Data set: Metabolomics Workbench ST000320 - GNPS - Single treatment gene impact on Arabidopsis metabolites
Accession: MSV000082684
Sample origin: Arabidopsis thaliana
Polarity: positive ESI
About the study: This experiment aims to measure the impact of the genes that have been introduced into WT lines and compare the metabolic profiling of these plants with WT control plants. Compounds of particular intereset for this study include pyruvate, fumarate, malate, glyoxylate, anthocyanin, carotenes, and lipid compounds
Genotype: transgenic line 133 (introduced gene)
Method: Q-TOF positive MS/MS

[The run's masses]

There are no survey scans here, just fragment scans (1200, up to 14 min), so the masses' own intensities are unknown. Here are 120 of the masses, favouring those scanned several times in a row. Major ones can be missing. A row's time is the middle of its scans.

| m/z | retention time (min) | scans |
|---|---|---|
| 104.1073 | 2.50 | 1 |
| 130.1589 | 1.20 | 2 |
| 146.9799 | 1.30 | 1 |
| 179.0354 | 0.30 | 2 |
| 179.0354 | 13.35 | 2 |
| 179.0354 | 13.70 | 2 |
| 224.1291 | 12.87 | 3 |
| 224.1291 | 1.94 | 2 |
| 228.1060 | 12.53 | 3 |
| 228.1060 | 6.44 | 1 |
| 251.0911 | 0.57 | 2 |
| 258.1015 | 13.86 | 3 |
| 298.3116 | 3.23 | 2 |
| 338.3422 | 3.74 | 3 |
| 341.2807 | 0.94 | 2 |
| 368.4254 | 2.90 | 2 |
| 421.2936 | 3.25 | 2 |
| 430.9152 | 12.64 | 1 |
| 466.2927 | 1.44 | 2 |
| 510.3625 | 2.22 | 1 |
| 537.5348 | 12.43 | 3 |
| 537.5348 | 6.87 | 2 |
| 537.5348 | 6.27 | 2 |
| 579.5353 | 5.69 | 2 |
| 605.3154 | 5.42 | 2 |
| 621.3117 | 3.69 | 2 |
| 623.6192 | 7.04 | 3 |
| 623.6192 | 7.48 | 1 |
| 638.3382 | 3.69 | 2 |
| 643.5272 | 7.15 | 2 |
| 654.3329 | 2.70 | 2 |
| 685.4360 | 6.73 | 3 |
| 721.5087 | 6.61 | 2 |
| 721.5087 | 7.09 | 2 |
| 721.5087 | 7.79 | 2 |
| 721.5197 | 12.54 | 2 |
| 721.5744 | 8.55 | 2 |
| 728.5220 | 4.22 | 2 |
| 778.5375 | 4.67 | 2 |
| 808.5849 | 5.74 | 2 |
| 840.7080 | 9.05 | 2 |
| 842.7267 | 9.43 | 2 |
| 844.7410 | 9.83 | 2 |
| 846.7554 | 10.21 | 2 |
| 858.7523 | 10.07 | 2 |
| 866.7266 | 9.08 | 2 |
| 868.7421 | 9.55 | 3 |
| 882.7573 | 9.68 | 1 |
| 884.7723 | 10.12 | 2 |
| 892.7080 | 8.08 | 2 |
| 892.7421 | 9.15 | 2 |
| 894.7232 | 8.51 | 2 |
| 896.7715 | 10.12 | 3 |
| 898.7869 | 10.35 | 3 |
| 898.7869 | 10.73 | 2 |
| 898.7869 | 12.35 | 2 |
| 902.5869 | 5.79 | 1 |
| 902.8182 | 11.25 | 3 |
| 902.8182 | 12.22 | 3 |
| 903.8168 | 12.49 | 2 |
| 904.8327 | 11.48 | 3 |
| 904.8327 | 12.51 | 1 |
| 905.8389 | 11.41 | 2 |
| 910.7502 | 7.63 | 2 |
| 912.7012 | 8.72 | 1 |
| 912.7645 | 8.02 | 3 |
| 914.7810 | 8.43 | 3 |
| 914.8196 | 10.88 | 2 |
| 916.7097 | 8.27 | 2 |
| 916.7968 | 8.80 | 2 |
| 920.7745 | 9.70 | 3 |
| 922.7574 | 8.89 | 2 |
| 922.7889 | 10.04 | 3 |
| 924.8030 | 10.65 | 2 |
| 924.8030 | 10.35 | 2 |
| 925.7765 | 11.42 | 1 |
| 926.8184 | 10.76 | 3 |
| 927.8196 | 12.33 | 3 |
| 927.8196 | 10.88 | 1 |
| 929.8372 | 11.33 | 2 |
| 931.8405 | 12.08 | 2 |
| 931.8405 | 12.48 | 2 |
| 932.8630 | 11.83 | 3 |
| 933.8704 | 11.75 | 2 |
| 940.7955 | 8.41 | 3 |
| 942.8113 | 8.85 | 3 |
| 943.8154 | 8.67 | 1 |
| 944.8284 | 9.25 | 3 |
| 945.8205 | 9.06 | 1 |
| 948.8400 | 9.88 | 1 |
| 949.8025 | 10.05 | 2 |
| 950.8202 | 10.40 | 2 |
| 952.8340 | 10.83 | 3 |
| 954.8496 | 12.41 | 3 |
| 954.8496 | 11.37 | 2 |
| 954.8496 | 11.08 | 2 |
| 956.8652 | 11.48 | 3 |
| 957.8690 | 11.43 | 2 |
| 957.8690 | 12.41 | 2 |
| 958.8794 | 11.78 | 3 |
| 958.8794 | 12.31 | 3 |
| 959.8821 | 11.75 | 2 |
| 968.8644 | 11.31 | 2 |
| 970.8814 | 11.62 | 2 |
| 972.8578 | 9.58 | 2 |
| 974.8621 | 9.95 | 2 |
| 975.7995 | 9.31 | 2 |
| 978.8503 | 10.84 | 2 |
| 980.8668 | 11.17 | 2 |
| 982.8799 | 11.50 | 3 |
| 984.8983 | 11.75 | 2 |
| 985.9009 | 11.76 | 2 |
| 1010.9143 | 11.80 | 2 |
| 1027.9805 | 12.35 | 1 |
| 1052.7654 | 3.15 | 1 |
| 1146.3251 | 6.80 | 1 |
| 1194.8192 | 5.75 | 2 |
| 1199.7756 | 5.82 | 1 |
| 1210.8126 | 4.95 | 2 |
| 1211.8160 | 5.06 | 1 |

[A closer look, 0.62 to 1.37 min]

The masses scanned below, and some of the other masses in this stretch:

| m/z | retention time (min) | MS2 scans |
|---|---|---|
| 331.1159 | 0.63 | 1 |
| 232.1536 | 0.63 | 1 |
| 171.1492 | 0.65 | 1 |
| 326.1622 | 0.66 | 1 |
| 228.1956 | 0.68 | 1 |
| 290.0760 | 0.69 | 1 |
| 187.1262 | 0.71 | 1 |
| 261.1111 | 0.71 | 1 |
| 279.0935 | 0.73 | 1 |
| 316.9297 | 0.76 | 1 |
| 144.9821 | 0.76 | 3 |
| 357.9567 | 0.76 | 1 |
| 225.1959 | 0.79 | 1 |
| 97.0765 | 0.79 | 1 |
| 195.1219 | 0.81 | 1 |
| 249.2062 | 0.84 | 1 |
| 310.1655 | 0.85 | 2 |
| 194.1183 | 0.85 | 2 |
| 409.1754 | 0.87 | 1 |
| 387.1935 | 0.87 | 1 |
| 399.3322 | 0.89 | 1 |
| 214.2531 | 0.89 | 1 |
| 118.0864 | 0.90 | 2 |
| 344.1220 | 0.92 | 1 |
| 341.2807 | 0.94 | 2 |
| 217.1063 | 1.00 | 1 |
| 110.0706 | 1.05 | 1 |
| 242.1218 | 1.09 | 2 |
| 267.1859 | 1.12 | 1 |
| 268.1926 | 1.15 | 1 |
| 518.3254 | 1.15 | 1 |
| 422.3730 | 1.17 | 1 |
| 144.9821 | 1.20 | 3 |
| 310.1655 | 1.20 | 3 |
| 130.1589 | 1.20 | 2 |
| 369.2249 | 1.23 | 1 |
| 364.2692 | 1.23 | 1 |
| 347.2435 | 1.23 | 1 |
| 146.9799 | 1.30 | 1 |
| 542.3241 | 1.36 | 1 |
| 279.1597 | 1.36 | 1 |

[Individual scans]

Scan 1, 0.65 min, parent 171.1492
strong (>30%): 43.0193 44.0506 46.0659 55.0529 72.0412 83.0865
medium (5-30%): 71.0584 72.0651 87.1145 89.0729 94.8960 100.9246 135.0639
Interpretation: The ion is C9H19N2O+. This scan alone may not settle the call.

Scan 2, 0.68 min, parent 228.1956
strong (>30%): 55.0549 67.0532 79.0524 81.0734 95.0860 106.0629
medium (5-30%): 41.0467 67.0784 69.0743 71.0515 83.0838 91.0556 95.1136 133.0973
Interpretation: The ion is C13H26NO2+. Some main peaks are unassigned, so the spectrum may be mixed.

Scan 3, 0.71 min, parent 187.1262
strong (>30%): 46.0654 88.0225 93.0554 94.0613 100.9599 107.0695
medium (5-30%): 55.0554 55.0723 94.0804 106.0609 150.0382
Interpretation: By mass alone: 46.0654 C2H8N+.

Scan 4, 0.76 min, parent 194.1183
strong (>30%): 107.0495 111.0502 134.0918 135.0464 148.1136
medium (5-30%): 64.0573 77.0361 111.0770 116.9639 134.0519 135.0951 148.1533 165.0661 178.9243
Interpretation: The ion is C11H16NO2+. Some main peaks are unassigned, so the spectrum may be mixed.

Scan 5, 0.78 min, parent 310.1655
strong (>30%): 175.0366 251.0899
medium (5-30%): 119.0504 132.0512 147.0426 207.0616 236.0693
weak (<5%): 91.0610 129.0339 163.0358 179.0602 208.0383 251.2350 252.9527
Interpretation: Ion formula probably C16H24NO5+. The call may need more than this one scan.
Annotated peaks: 251.0899 C13H15O5+ loss of C3H9N

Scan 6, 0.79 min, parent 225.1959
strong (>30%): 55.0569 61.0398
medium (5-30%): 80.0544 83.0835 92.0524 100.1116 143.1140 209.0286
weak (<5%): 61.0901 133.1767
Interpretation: Ion formula probably C13H25N2O+. The call may need more than this one scan.
Annotated peaks: 100.1116 C6H14N+
Chance of each structure for C13H24N2O [M+H]+: 0.53 Dicyclohexylurea, O=C(NC1CCCCC1)NC1CCCCC1; 0.47 not listed

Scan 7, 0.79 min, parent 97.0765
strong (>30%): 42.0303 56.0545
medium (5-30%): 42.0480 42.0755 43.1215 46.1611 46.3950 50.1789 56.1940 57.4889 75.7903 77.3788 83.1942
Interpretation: Ion formula probably C5H9N2+. Some main peaks are unassigned, so the spectrum may be mixed.

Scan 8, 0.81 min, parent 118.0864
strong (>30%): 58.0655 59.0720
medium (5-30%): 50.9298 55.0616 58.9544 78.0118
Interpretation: The ion is C5H12NO2+. Class: Carboxylic acids and derivatives.
Annotated peaks: 58.0655 C3H8N+ loss of C2H4O2

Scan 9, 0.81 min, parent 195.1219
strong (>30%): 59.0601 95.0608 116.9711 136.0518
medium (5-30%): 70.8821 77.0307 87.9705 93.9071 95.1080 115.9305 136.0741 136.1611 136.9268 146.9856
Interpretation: By mass alone: 59.0601 C2H7N2+.

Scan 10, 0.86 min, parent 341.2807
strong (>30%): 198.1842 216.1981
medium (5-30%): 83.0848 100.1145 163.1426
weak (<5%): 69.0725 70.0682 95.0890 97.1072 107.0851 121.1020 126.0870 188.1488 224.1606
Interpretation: [M+H]+ of C19H36N2O3; a weak lead is CUDA (internal standard), O=C(O)CCCCCCCCCCCNC(=O)NC1CCCCC1 or something close to it. This scan alone may not settle the call.
Annotated peaks: 83.0848 C6H11+; 107.0851 C8H11+; 198.1842 C12H24NO+
Chance of each structure for C19H36N2O3 [M+H]+: 0.36 CUDA (internal standard), O=C(O)CCCCCCCCCCCNC(=O)NC1CCCCC1; 0.64 not listed

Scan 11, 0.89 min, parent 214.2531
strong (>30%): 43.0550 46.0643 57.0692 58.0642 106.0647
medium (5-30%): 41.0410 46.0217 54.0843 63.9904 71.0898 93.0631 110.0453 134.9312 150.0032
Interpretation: C14H32N+; most likely C14H31N as [M+H]+. No structure assigned. Class: Organonitrogen compounds.
Annotated peaks: 43.0550 C3H7+; 46.0643 C2H8N+; 57.0692 C4H9+; 58.0642 C3H8N+
Chance of each structure for C14H31N [M+H]+: 0.33 N,N-Dimethyldodecylamine, CCCCCCCCCCCCN(C)C; 0.03 N,N-dimethyl-3,3-dipropylhexan-1-amine, CCCC(CCC)(CCC)CCN(C)C; 0.64 not listed

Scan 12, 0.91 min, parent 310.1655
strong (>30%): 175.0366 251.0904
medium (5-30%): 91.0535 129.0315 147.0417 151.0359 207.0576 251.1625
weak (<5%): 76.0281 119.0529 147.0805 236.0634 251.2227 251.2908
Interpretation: Best structure, with high confidence: Sinapine, COc1cc(C=CC(=O)OCC[N+](C)(C)C)cc(OC)c1O (C16H24NO5, [M]+). Class: Cinnamic acids and derivatives. This scan alone may not settle the call.
Annotated peaks: 91.0535 C7H7+ benzyl/tropylium; 147.0805 C10H11O+; 251.0904 C13H15O5+ loss of C3H9N; 251.1625 C15H23O3+ loss of CHNO2
Chance of each structure for C16H24NO5 [M]+: 0.91 Sinapine, COc1cc(C=CC(=O)OCC[N+](C)(C)C)cc(OC)c1O; 0.09 not listed

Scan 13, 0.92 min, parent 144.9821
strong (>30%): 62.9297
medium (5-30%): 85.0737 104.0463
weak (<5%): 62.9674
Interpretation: Ion formula probably C2H7ClO3P+. Some main peaks are unassigned, so the spectrum may be mixed.

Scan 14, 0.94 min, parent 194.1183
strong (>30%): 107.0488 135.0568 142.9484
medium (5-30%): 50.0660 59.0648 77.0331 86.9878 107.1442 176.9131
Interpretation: Ion formula probably C11H16NO2+.

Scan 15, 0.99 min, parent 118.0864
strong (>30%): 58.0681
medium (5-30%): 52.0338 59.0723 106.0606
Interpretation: The ion is C5H12NO2+. Some main peaks are unassigned, so the spectrum may be mixed.

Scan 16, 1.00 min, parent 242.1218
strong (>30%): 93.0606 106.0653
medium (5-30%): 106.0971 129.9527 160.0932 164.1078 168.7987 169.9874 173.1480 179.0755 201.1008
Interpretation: C12H20NO2S+; most likely C12H19NO2S as [M+H]+. No structure assigned. Class: Benzene and substituted derivatives.
Annotated peaks: 106.0653 C7H8N+; 179.0755 C10H13NS+•

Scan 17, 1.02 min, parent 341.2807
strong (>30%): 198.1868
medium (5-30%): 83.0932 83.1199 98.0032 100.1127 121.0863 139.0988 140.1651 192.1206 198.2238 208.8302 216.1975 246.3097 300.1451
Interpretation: The ion is C19H37N2O3+.

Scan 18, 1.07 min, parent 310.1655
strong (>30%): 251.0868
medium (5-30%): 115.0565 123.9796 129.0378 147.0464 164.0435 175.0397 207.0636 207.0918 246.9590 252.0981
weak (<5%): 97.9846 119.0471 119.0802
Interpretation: The ion is C16H24NO5+. This scan alone may not settle the call. Some main peaks are unassigned, so the spectrum may be mixed.

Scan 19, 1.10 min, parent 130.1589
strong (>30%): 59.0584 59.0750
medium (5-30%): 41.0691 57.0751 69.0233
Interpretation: Ion formula probably C8H20N+. Some main peaks are unassigned, so the spectrum may be mixed.

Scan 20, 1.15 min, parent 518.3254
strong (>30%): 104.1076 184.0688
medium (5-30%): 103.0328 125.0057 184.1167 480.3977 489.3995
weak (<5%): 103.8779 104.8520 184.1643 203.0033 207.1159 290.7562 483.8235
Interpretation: The ion is C26H49NO7P+. Some main peaks are unassigned, so the spectrum may be mixed.

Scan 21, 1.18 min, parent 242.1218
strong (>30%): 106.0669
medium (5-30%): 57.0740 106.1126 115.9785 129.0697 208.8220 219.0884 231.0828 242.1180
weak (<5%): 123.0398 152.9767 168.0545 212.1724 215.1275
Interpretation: Ion formula probably C12H20NO2S+. This scan alone may not settle the call. Some main peaks are unassigned, so the spectrum may be mixed.

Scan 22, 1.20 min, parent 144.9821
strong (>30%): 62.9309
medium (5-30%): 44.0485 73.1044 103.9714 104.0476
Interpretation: Ion formula probably C2H7ClO3P+. Some main peaks are unassigned, so the spectrum may be mixed.

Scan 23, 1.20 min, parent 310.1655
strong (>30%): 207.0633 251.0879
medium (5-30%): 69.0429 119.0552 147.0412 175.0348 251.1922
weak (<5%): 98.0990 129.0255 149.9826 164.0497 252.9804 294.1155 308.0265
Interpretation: The ion is C16H24NO5+. This scan alone may not settle the call. Some main peaks are unassigned, so the spectrum may be mixed.

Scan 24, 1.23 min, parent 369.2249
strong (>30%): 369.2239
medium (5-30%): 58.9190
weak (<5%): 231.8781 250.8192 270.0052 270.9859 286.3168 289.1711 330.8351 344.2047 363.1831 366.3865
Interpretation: Ion formula probably C18H34NaO6+. This ion alone may not settle the call.

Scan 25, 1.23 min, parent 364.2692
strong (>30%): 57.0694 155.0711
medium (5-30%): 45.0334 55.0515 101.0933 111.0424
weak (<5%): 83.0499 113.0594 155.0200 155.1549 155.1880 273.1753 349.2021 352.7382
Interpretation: By mass alone: 57.0694 C4H9+, 45.0334 C2H5O+.

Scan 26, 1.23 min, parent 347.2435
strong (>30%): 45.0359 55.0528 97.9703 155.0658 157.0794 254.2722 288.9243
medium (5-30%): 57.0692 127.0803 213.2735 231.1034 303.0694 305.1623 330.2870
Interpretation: Ion formula probably C18H35O6+. This scan alone may not settle the call. Some main peaks are unassigned, so the spectrum may be mixed.

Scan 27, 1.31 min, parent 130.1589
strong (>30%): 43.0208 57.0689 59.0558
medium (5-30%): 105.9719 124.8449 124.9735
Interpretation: Ion formula probably C8H20N+. Some main peaks are unassigned, so the spectrum may be mixed.

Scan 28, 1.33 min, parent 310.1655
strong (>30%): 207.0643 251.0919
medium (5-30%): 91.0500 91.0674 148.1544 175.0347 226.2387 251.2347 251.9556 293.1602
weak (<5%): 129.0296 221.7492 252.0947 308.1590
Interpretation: The ion is C16H24NO5+. Class: Cinnamic acids and derivatives. This scan alone may not settle the call.
Annotated peaks: 207.0643 C11H11O4+; 251.0919 C13H15O5+ loss of C3H9N; 293.1602 C16H23NO4+•

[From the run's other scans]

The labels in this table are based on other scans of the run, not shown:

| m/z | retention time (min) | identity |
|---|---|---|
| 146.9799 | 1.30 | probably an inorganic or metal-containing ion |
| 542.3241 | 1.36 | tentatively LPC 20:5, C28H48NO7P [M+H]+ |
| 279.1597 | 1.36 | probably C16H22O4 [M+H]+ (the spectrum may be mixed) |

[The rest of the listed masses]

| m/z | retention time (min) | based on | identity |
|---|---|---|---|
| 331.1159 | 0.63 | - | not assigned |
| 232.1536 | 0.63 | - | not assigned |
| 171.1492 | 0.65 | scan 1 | probably C9H19N2O+ |
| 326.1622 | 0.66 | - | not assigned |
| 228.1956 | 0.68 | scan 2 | probably C13H26NO2+ (the spectrum may be mixed) |
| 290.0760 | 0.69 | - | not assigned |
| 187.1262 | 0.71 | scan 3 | not assigned |
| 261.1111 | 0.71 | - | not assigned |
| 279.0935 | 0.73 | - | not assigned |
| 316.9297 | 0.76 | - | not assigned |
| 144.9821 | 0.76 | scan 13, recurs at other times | tentatively C2H7ClO3P+ (the spectrum may be mixed) (perhaps background, or a peak's tail) |
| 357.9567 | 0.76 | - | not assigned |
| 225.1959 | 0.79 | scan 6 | tentatively C13H25N2O+ |
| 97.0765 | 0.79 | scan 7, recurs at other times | tentatively C5H9N2+ (the spectrum may be mixed) (perhaps background, or a peak's tail) |
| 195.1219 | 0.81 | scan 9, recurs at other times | not assigned (perhaps background, or a peak's tail) |
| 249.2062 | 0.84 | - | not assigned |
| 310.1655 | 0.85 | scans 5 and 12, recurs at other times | likely Sinapine, C16H24NO5 [M]+ (perhaps background, or a peak's tail) |
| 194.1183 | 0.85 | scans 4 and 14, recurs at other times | probably C11H16NO2+ (the spectrum may be mixed) (perhaps background, or a peak's tail) |
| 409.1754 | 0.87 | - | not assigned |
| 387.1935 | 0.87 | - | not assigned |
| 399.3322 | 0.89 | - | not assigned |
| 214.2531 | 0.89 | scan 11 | probably C14H31N [M+H]+ |
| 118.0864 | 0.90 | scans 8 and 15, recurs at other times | C5H12NO2+ (perhaps background, or a peak's tail) |
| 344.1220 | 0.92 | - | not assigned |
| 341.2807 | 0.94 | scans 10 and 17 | tentatively CUDA (internal standard) or an isomer, C19H36N2O3 [M+H]+, often an added standard |
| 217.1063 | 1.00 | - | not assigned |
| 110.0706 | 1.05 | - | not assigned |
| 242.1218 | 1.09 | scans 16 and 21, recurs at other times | probably C12H19NO2S [M+H]+ (perhaps background, or a peak's tail) |
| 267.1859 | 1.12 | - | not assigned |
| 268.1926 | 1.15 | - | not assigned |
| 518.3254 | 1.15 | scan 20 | probably C26H49NO7P+ (the spectrum may be mixed) |
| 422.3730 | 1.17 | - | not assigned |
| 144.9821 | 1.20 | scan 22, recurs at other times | tentatively C2H7ClO3P+ (the spectrum may be mixed) (perhaps background, or a peak's tail) |
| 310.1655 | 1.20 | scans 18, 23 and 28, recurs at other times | probably C16H24NO5+ (the spectrum may be mixed) (perhaps background, or a peak's tail) |
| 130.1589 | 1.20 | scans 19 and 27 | tentatively C8H20N+ (the spectrum may be mixed) |
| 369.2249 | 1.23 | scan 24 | tentatively C18H34NaO6+ |
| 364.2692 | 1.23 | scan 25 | not assigned |
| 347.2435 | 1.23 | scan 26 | tentatively C18H35O6+ (the spectrum may be mixed) |